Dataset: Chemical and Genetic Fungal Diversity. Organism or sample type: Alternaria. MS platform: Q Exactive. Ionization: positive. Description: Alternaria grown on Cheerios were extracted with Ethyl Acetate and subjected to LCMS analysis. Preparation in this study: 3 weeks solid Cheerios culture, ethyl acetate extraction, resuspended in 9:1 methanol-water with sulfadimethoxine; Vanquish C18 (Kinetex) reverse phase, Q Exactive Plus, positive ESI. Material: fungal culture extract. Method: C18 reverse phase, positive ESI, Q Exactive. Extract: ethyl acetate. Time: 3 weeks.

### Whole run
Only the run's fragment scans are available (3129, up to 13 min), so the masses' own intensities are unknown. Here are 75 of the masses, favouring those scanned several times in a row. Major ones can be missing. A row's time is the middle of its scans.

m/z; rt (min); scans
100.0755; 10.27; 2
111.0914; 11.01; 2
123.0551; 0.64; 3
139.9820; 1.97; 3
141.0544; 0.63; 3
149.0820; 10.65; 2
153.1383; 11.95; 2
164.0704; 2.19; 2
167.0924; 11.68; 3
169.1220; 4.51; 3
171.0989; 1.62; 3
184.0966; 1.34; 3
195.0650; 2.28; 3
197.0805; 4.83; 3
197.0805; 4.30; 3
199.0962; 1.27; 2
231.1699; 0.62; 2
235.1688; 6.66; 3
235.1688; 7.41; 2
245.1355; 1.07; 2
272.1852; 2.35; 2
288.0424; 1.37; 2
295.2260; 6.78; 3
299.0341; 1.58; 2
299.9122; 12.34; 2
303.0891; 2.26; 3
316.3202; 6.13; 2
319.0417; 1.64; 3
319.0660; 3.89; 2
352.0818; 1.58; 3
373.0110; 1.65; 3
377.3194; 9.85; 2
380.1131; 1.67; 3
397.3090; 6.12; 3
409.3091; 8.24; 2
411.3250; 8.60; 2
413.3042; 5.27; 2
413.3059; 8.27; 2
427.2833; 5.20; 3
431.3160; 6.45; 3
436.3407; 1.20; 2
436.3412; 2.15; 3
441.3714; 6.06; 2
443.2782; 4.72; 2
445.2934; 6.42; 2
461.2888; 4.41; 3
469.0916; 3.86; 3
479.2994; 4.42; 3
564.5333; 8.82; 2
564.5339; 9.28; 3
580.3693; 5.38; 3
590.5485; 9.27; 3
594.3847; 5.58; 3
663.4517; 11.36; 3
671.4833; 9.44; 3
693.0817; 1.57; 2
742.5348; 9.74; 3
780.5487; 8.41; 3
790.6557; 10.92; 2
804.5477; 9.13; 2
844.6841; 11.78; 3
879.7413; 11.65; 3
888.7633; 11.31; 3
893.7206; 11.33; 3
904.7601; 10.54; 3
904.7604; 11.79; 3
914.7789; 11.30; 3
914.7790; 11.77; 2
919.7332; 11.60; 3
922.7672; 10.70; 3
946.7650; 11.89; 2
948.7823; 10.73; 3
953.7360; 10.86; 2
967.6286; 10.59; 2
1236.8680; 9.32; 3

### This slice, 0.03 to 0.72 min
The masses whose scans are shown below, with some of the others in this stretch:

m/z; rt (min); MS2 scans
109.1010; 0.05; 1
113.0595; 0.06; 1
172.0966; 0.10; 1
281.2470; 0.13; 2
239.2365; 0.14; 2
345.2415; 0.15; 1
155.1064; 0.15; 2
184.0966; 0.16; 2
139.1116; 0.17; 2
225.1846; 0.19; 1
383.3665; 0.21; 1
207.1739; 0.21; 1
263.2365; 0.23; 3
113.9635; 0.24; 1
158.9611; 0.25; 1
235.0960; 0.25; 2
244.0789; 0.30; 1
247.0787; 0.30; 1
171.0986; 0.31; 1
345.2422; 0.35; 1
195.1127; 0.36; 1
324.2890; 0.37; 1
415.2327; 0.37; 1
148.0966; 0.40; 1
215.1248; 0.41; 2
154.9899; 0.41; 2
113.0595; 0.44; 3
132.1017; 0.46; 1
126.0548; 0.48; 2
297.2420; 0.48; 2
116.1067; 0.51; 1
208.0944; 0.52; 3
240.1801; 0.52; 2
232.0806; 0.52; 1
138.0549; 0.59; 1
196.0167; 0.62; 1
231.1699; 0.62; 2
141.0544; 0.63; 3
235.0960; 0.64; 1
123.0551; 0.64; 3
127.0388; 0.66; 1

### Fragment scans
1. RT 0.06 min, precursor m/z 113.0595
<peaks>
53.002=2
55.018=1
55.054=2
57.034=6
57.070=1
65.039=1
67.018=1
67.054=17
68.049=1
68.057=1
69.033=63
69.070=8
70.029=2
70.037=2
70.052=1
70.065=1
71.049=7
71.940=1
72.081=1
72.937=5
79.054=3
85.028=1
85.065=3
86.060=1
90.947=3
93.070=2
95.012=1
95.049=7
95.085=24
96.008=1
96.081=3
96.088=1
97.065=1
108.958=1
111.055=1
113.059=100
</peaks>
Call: Composition C6H9O2+; not identified further. Estimated probability 1.00.
Chance of each structure for C6H10O3 [M+H-H2O]+: (Hydroxyethyl)methacrylate, C=C(C)C(=O)OCCO (0.14); none of these (0.86)
Fragment ions: 57.034 = C3H5O+ (loss of C3H4O); 67.054 = C5H7+ (loss of CH2O2); 69.033 = C4H5O+ (loss of C2H4O); 69.070 = C5H9+ (loss of CO2); 71.049 = C4H7O+ (loss of C2H2O); 85.065 = C5H9O+ (loss of CO); 95.049 = C6H7O+ (loss of H2O); 113.059 = C6H9O2+ precursor

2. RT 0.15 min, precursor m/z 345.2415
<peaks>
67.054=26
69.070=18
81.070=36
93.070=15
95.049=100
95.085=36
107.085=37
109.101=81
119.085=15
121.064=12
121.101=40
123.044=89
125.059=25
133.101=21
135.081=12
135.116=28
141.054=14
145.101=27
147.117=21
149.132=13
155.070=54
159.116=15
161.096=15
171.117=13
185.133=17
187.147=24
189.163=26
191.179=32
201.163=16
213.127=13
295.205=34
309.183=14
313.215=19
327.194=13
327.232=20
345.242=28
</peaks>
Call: Composition C22H33O3+; not identified further. Estimated probability 1.00.
Fragment ions: 67.054 = C5H7+; 69.070 = C5H9+; 81.070 = C6H9+; 93.070 = C7H9+; 95.049 = C6H7O+; 95.085 = C7H11+; 107.085 = C8H11+; 109.101 = C8H13+; 119.085 = C9H11+; 121.064 = C8H9O+; 123.044 = C7H7O2+; 125.059 = C7H9O2+; 133.101 = C10H13+; 135.081 = C9H11O+; 135.116 = C10H15+; 141.054 = C7H9O3+; 145.101 = C11H13+; 147.117 = C11H15+ (loss of C11H18O3); 149.132 = C11H17+ (loss of C11H16O3); 155.070 = C8H11O3+ (loss of C14H22); 159.116 = C12H15+ (loss of C10H18O3); 161.096 = C11H13O+ (loss of C11H20O2); 171.117 = C13H15+ (loss of C9H18O3); 185.133 = C14H17+ (loss of C8H16O3); 187.147 = C14H19+ (loss of C8H14O3); 189.163 = C14H21+ (loss of C8H12O3); 191.179 = C14H23+ (loss of C8H10O3); 201.163 = C15H21+ (loss of C7H12O3); 213.127 = C15H17O+ (loss of C7H16O2); 295.205 = C21H27O+; 313.215 = C21H29O2+ (loss of CH4O); 327.232 = C22H31O2+ (loss of H2O); 345.242 = C22H33O3+ precursor

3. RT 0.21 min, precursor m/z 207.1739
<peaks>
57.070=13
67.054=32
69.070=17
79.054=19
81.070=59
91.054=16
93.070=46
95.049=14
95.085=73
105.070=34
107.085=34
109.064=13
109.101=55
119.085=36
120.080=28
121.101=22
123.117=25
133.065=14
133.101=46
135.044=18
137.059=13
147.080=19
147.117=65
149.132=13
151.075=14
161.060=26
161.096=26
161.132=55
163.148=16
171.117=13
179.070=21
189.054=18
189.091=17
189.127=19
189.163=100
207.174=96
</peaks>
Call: Level 4: C14H23O+.
Fragment ions: 57.070 = C4H9+ (loss of C10H14O); 67.054 = C5H7+ (loss of C9H16O); 69.070 = C5H9+ (loss of C9H14O); 79.054 = C6H7+ (loss of C8H16O); 81.070 = C6H9+ (loss of C8H14O); 91.054 = C7H7+ (loss of C7H16O); 93.070 = C7H9+ (loss of C7H14O); 95.049 = C6H7O+ (loss of C8H16); 95.085 = C7H11+ (loss of C7H12O); 105.070 = C8H9+ (loss of C6H14O); 107.085 = C8H11+ (loss of C6H12O); 109.064 = C7H9O+ (loss of C7H14); 109.101 = C8H13+ (loss of C6H10O); 119.085 = C9H11+ (loss of C5H12O); 123.117 = C9H15+ (loss of C5H8O); 133.101 = C10H13+ (loss of C4H10O); 147.117 = C11H15+ (loss of C3H8O); 149.132 = C11H17+ (loss of C3H6O); 161.132 = C12H17+ (loss of C2H6O); 163.148 = C12H19+ (loss of C2H4O); 189.163 = C14H21+ (loss of H2O); 207.174 = C14H23O+ precursor

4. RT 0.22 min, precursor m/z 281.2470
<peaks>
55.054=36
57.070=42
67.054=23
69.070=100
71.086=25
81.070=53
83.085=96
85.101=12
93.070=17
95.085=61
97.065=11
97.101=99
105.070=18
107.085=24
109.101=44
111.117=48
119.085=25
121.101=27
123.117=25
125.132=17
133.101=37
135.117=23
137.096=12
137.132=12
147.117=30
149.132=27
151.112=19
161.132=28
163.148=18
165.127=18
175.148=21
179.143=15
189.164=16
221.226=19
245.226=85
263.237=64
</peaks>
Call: Composition C18H33O2+; not identified further. Estimated probability 1.00.
Fragment ions: 55.054 = C4H7+; 57.070 = C4H9+; 67.054 = C5H7+; 69.070 = C5H9+; 71.086 = C5H11+; 81.070 = C6H9+; 83.085 = C6H11+ (loss of C12H22O2); 85.101 = C6H13+ (loss of C12H20O2); 93.070 = C7H9+ (loss of C11H24O2); 95.085 = C7H11+ (loss of C11H22O2); 97.065 = C6H9O+ (loss of C12H24O); 97.101 = C7H13+ (loss of C11H20O2); 105.070 = C8H9+; 107.085 = C8H11+ (loss of C10H22O2); 109.101 = C8H13+ (loss of C10H20O2); 111.117 = C8H15+ (loss of C10H18O2); 119.085 = C9H11+; 123.117 = C9H15+ (loss of C9H18O2); 125.132 = C9H17+ (loss of C9H16O2); 133.101 = C10H13+; 135.117 = C10H15+ (loss of C8H18O2); 137.096 = C9H13O+ (loss of C9H20O); 137.132 = C10H17+ (loss of C8H16O2); 147.117 = C11H15+; 149.132 = C11H17+ (loss of C7H16O2); 151.112 = C10H15O+ (loss of C8H18O); 163.148 = C12H19+ (loss of C6H14O2); 165.127 = C11H17O+ (loss of C7H16O); 179.143 = C12H19O+ (loss of C6H14O); 221.226 = C16H29+ (loss of C2H4O2); 245.226 = C18H29+ (loss of 2 H2O); 263.237 = C18H31O+ (loss of H2O)

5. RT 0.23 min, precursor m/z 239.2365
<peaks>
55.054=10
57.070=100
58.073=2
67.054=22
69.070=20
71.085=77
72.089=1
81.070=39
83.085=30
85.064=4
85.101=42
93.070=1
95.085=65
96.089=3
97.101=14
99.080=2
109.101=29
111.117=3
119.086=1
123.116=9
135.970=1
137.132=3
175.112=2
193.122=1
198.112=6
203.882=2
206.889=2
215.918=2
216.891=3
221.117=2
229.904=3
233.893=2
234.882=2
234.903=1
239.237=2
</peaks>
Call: Composition C16H31O+; not identified further. Estimated probability 1.00.
Fragment ions: 55.054 = C4H7+ (loss of C12H24O); 57.070 = C4H9+ (loss of C12H22O); 67.054 = C5H7+ (loss of C11H24O); 69.070 = C5H9+ (loss of C11H22O); 71.085 = C5H11+ (loss of C11H20O); 81.070 = C6H9+ (loss of C10H22O); 83.085 = C6H11+ (loss of C10H20O); 85.101 = C6H13+ (loss of C10H18O); 95.085 = C7H11+ (loss of C9H20O); 97.101 = C7H13+ (loss of C9H18O); 109.101 = C8H13+ (loss of C8H18O); 123.116 = C9H15+ (loss of C7H16O); 239.237 = C16H31O+ precursor

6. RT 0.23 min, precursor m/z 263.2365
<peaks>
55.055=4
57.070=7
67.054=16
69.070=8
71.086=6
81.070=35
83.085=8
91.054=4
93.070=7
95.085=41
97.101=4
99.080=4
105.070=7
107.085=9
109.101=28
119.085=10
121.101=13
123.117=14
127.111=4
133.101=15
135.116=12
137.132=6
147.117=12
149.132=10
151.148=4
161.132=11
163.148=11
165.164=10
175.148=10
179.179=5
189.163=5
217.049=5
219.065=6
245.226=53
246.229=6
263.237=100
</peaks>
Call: Composition C18H31O+; not identified further. Estimated probability 1.00.
Fragment ions: 55.055 = C4H7+; 57.070 = C4H9+; 67.054 = C5H7+ (loss of C13H24O); 69.070 = C5H9+ (loss of C13H22O); 71.086 = C5H11+ (loss of C13H20O); 81.070 = C6H9+ (loss of C12H22O); 83.085 = C6H11+ (loss of C12H20O); 91.054 = C7H7+ (loss of C11H24O); 93.070 = C7H9+ (loss of C11H22O); 95.085 = C7H11+ (loss of C11H20O); 97.101 = C7H13+ (loss of C11H18O); 99.080 = C6H11O+ (loss of C12H20); 105.070 = C8H9+ (loss of C10H22O); 107.085 = C8H11+ (loss of C10H20O); 109.101 = C8H13+ (loss of C10H18O); 119.085 = C9H11+ (loss of C9H20O); 123.117 = C9H15+ (loss of C9H16O); 127.111 = C8H15O+ (loss of C10H16); 133.101 = C10H13+ (loss of C8H18O); 135.116 = C10H15+ (loss of C8H16O); 137.132 = C10H17+ (loss of C8H14O); 147.117 = C11H15+ (loss of C7H16O); 149.132 = C11H17+ (loss of C7H14O); 151.148 = C11H19+ (loss of C7H12O); 161.132 = C12H17+ (loss of C6H14O); 163.148 = C12H19+ (loss of C6H12O); 165.164 = C12H21+ (loss of C6H10O); 175.148 = C13H19+ (loss of C5H12O); 179.179 = C13H23+ (loss of C5H8O); 189.163 = C14H21+ (loss of C4H10O); 245.226 = C18H29+ (loss of H2O); 263.237 = C18H31O+ precursor

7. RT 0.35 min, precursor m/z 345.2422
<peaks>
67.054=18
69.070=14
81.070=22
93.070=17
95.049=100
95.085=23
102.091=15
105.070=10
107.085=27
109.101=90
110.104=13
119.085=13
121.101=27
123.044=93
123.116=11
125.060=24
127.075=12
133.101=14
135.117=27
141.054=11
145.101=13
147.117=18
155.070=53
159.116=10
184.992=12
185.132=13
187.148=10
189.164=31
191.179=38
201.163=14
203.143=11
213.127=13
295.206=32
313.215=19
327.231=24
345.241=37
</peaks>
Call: Composition C22H33O3+; not identified further. Estimated probability 1.00. Class: Prenol lipids.
Fragment ions: 67.054 = C5H7+; 69.070 = C5H9+; 81.070 = C6H9+; 93.070 = C7H9+; 95.049 = C6H7O+; 95.085 = C7H11+; 105.070 = C8H9+; 107.085 = C8H11+; 109.101 = C8H13+; 119.085 = C9H11+; 123.044 = C7H7O2+; 123.116 = C9H15+; 125.060 = C7H9O2+; 127.075 = C7H11O2+; 133.101 = C10H13+; 135.117 = C10H15+; 141.054 = C7H9O3+; 145.101 = C11H13+; 147.117 = C11H15+ (loss of C11H18O3); 155.070 = C8H11O3+ (loss of C14H22); 159.116 = C12H15+ (loss of C10H18O3); 185.132 = C14H17+ (loss of C8H16O3); 187.148 = C14H19+ (loss of C8H14O3); 189.164 = C14H21+ (loss of C8H12O3); 191.179 = C14H23+ (loss of C8H10O3); 201.163 = C15H21+ (loss of C7H12O3); 203.143 = C14H19O+ (loss of C8H14O2); 213.127 = C15H17O+ (loss of C7H16O2); 295.206 = C21H27O+; 313.215 = C21H29O2+ (loss of CH4O); 327.231 = C22H31O2+ (loss of H2O); 345.241 = C22H33O3+ precursor

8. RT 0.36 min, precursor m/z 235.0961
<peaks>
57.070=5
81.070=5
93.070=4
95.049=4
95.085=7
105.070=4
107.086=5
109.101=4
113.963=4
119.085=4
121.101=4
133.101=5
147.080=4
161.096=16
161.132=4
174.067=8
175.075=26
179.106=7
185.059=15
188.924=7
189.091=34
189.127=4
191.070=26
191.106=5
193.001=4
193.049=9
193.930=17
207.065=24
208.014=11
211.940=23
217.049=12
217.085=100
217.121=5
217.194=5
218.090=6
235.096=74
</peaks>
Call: Likely formula C13H14O4 ([M+H]+, ion C13H15O4+). Estimated probability 0.81.
Fragment ions: 57.070 = C4H9+ (loss of C9H6O4); 81.070 = C6H9+ (loss of C7H6O4); 95.085 = C7H11+ (loss of C6H4O4); 105.070 = C8H9+ (loss of C5H6O4); 107.086 = C8H11+ (loss of C5H4O4); 133.101 = C10H13+ (loss of C3H2O4); 161.096 = C11H13O+ (loss of C2H2O3); 175.075 = C11H11O2+ (loss of C2H4O2); 179.106 = C11H15O2+ (loss of C2O2); 185.059 = C12H9O2+; 189.091 = C12H13O2+ (loss of CH2O2); 191.070 = C11H11O3+ (loss of C2H4O); 191.106 = C12H15O2+ (loss of CO2); 193.049 = C10H9O4+ (loss of C3H6); 207.065 = C11H11O4+ (loss of C2H4); 217.085 = C13H13O3+ (loss of H2O); 235.096 = C13H15O4+ precursor

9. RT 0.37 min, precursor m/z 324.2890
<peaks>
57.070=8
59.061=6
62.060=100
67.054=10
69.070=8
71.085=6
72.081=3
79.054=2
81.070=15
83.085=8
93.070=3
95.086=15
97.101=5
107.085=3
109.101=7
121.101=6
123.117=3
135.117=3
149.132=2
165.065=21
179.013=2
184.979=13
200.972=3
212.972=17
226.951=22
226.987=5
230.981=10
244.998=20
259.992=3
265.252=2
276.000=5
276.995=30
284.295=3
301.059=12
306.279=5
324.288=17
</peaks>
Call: [M+H]+ of NAE 18:2, C20H37NO2 (rule-based lipid annotation).
Fragment ions: 57.070 = C4H9+; 62.060 = C2H8NO+; 67.054 = C5H7+; 69.070 = C5H9+; 71.085 = C5H11+; 81.070 = C6H9+; 83.085 = C6H11+; 95.086 = C7H11+; 97.101 = C7H13+; 109.101 = C8H13+; 306.279 = C20H36NO+ (loss of H2O); 324.288 = C20H38NO2+ precursor

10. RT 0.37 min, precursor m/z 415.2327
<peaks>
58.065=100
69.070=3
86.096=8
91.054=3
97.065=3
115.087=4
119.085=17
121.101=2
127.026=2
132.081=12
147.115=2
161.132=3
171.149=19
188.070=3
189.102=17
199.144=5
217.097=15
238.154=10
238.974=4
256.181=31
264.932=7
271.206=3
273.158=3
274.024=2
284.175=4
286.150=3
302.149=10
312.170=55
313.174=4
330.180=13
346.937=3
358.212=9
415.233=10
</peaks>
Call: Tentative: Tentoxin (C22H30N4O4, [M+H]+), C1(=O)NCC(=O)N(C)C(C)C(=O)NC(CC(C)C)C(=O)N(C)C1=Cc1ccccc1, or a close isomer.
Fragment ions: 58.065 = C3H8N+; 69.070 = C5H9+; 86.096 = C5H12N+; 91.054 = C7H7+; 115.087 = C5H11N2O+; 132.081 = C9H10N+; 171.149 = C9H19N2O+; 188.070 = C11H10NO2+; 189.102 = C11H13N2O+; 199.144 = C10H19N2O2+; 217.097 = C12H13N2O2+ (loss of C10H18N2O2); 238.154 = C12H20N3O2+ (loss of C10H11NO2); 256.181 = C16H22N3+ (loss of C6H9NO4); 273.158 = C16H21N2O2+ (loss of C6H10N2O2); 284.175 = C17H22N3O+ (loss of C5H9NO3); 312.170 = C18H22N3O2+ (loss of C4H9NO2); 330.180 = C18H24N3O3+ (loss of C4H7NO); 358.212 = C20H28N3O3+ (loss of C2H3NO); 415.233 = C22H31N4O4+ precursor

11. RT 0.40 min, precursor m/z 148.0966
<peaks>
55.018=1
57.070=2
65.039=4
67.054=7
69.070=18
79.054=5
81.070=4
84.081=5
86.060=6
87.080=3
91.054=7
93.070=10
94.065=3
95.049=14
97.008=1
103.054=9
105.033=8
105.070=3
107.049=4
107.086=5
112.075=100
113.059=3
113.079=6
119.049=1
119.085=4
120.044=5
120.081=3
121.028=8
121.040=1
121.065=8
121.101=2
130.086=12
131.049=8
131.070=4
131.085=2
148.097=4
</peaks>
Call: Composition C6H14NO3+; not identified further. Estimated probability 1.00.
Fragment ions: 67.054 = C5H7+; 69.070 = C5H9+ (loss of CH5NO3); 84.081 = C5H10N+ (loss of CH2O2 + H2O); 86.060 = C4H8NO+ (loss of C2H6O2); 95.049 = C6H7O+ (loss of 2 H2O + NH3); 112.075 = C6H10NO+ (loss of 2 H2O); 130.086 = C6H12NO2+ (loss of H2O); 148.097 = C6H14NO3+ precursor

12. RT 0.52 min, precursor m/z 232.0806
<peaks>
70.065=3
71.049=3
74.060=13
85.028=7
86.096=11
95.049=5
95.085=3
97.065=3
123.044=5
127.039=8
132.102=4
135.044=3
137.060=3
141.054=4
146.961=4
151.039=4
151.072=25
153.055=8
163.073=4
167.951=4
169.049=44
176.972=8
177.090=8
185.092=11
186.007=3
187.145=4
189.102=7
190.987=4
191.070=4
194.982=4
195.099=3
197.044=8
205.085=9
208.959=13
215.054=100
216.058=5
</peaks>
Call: Likely formula C9H10O6 ([M+NH4]+, ion C9H14NO6+). Estimated probability 0.97.
Fragment ions: 85.028 = C4H5O2+ (loss of C5H9NO4); 95.049 = C6H7O+ (loss of C3H7NO5); 123.044 = C7H7O2+ (loss of C2H7NO4); 127.039 = C6H7O3+ (loss of C3H7NO3); 141.054 = C7H9O3+ (loss of C2H5NO3); 153.055 = C8H9O3+ (loss of CH5NO3); 169.049 = C8H9O4+ (loss of CH5NO2); 197.044 = C9H9O5+ (loss of H2O + NH3); 215.054 = C9H11O6+ (loss of NH3)

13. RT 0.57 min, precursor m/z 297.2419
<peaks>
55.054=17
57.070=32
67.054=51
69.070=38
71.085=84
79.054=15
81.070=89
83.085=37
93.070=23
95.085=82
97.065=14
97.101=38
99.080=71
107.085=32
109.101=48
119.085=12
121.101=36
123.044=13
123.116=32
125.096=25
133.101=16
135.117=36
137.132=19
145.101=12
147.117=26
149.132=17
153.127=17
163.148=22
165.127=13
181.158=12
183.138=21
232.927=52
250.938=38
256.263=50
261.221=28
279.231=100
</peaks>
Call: Composition C18H33O3+; not identified further. Estimated probability 1.00.
Fragment ions: 55.054 = C4H7+; 57.070 = C4H9+; 67.054 = C5H7+; 69.070 = C5H9+; 71.085 = C5H11+; 79.054 = C6H7+; 81.070 = C6H9+; 83.085 = C6H11+; 93.070 = C7H9+; 95.085 = C7H11+; 97.065 = C6H9O+; 97.101 = C7H13+; 99.080 = C6H11O+ (loss of C12H22O2); 107.085 = C8H11+ (loss of C10H22O3); 109.101 = C8H13+ (loss of C10H20O3); 119.085 = C9H11+; 123.044 = C7H7O2+; 123.116 = C9H15+ (loss of C9H18O3); 125.096 = C8H13O+ (loss of C10H20O2); 133.101 = C10H13+; 135.117 = C10H15+ (loss of C8H18O3); 137.132 = C10H17+ (loss of C8H16O3); 145.101 = C11H13+; 147.117 = C11H15+; 149.132 = C11H17+ (loss of C7H16O3); 153.127 = C10H17O+ (loss of C8H16O2); 163.148 = C12H19+ (loss of C6H14O3); 165.127 = C11H17O+ (loss of C7H16O2); 181.158 = C12H21O+ (loss of C6H12O2); 183.138 = C11H19O2+ (loss of C7H14O); 261.221 = C18H29O+ (loss of 2 H2O); 279.231 = C18H31O2+ (loss of H2O)

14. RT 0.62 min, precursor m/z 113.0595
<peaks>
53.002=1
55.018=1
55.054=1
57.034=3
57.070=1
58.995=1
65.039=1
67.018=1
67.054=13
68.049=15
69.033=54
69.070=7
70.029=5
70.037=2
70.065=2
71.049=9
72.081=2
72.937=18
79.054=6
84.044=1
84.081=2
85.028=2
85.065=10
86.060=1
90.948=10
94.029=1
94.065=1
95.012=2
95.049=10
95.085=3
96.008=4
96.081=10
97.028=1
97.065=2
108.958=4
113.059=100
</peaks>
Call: Composition C6H9O2+; not identified further. Estimated probability 1.00.
Chance of each structure for C6H10O3 [M+H-H2O]+: (Hydroxyethyl)methacrylate, C=C(C)C(=O)OCCO (0.14); none of these (0.86)
Fragment ions: 57.034 = C3H5O+ (loss of C3H4O); 67.054 = C5H7+ (loss of CH2O2); 69.033 = C4H5O+ (loss of C2H4O); 69.070 = C5H9+ (loss of CO2); 71.049 = C4H7O+ (loss of C2H2O); 85.065 = C5H9O+ (loss of CO); 95.049 = C6H7O+ (loss of H2O); 113.059 = C6H9O2+ precursor

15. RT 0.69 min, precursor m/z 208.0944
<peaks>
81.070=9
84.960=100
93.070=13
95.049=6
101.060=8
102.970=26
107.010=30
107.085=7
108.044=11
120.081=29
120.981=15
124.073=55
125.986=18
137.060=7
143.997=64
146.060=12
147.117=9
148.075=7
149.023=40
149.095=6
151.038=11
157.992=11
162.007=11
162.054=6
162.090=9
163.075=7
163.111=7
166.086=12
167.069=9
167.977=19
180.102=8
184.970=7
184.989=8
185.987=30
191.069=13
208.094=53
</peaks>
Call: Best ion formula, uncertain: C9H15NNaO3+. Another ion of the same compound would help confirm this. Much of the strong signal is not assigned to this ion.

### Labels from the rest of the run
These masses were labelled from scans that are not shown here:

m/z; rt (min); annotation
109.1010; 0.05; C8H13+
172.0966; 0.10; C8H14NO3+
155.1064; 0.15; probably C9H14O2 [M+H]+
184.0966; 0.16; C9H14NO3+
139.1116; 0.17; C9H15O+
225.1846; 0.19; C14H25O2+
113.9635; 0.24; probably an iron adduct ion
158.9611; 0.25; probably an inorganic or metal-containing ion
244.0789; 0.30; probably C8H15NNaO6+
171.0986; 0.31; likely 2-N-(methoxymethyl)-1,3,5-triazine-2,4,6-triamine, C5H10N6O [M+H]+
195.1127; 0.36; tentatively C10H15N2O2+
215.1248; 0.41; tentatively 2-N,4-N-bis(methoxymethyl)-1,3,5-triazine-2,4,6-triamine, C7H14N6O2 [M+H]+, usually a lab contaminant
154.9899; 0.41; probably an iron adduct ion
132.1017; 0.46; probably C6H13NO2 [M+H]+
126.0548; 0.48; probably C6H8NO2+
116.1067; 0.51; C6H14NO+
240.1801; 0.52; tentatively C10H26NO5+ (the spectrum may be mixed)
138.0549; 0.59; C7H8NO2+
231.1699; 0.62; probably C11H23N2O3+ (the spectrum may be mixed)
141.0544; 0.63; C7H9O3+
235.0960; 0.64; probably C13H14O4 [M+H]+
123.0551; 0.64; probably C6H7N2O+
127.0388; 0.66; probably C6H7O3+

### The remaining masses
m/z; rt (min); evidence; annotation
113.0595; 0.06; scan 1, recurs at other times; C6H9O2+ (perhaps background, or a peak's tail)
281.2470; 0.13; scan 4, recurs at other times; C18H33O2+ (perhaps background, or a peak's tail)
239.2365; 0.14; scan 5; C16H31O+
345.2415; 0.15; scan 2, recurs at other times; C22H33O3+ (perhaps background, or a peak's tail)
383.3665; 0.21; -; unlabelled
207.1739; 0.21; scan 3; C14H23O+
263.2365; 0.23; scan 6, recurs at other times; C18H31O+ (perhaps background, or a peak's tail)
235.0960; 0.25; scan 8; probably C13H14O4 [M+H]+
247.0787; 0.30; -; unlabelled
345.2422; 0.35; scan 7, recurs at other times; C22H33O3+ (perhaps background, or a peak's tail)
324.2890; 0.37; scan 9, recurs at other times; NAE 18:2, C20H37NO2 [M+H]+ (perhaps background, or a peak's tail)
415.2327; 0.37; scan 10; tentatively Tentoxin or an isomer, C22H30N4O4 [M+H]+
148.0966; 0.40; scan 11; C6H14NO3+
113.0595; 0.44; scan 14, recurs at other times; C6H9O2+ (perhaps background, or a peak's tail)
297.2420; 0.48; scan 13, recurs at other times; C18H33O3+ (perhaps background, or a peak's tail)
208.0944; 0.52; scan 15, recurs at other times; tentatively C9H15NNaO3+ (the spectrum may be mixed) (perhaps background, or a peak's tail)
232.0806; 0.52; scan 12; probably C9H10O6 [M+NH4]+
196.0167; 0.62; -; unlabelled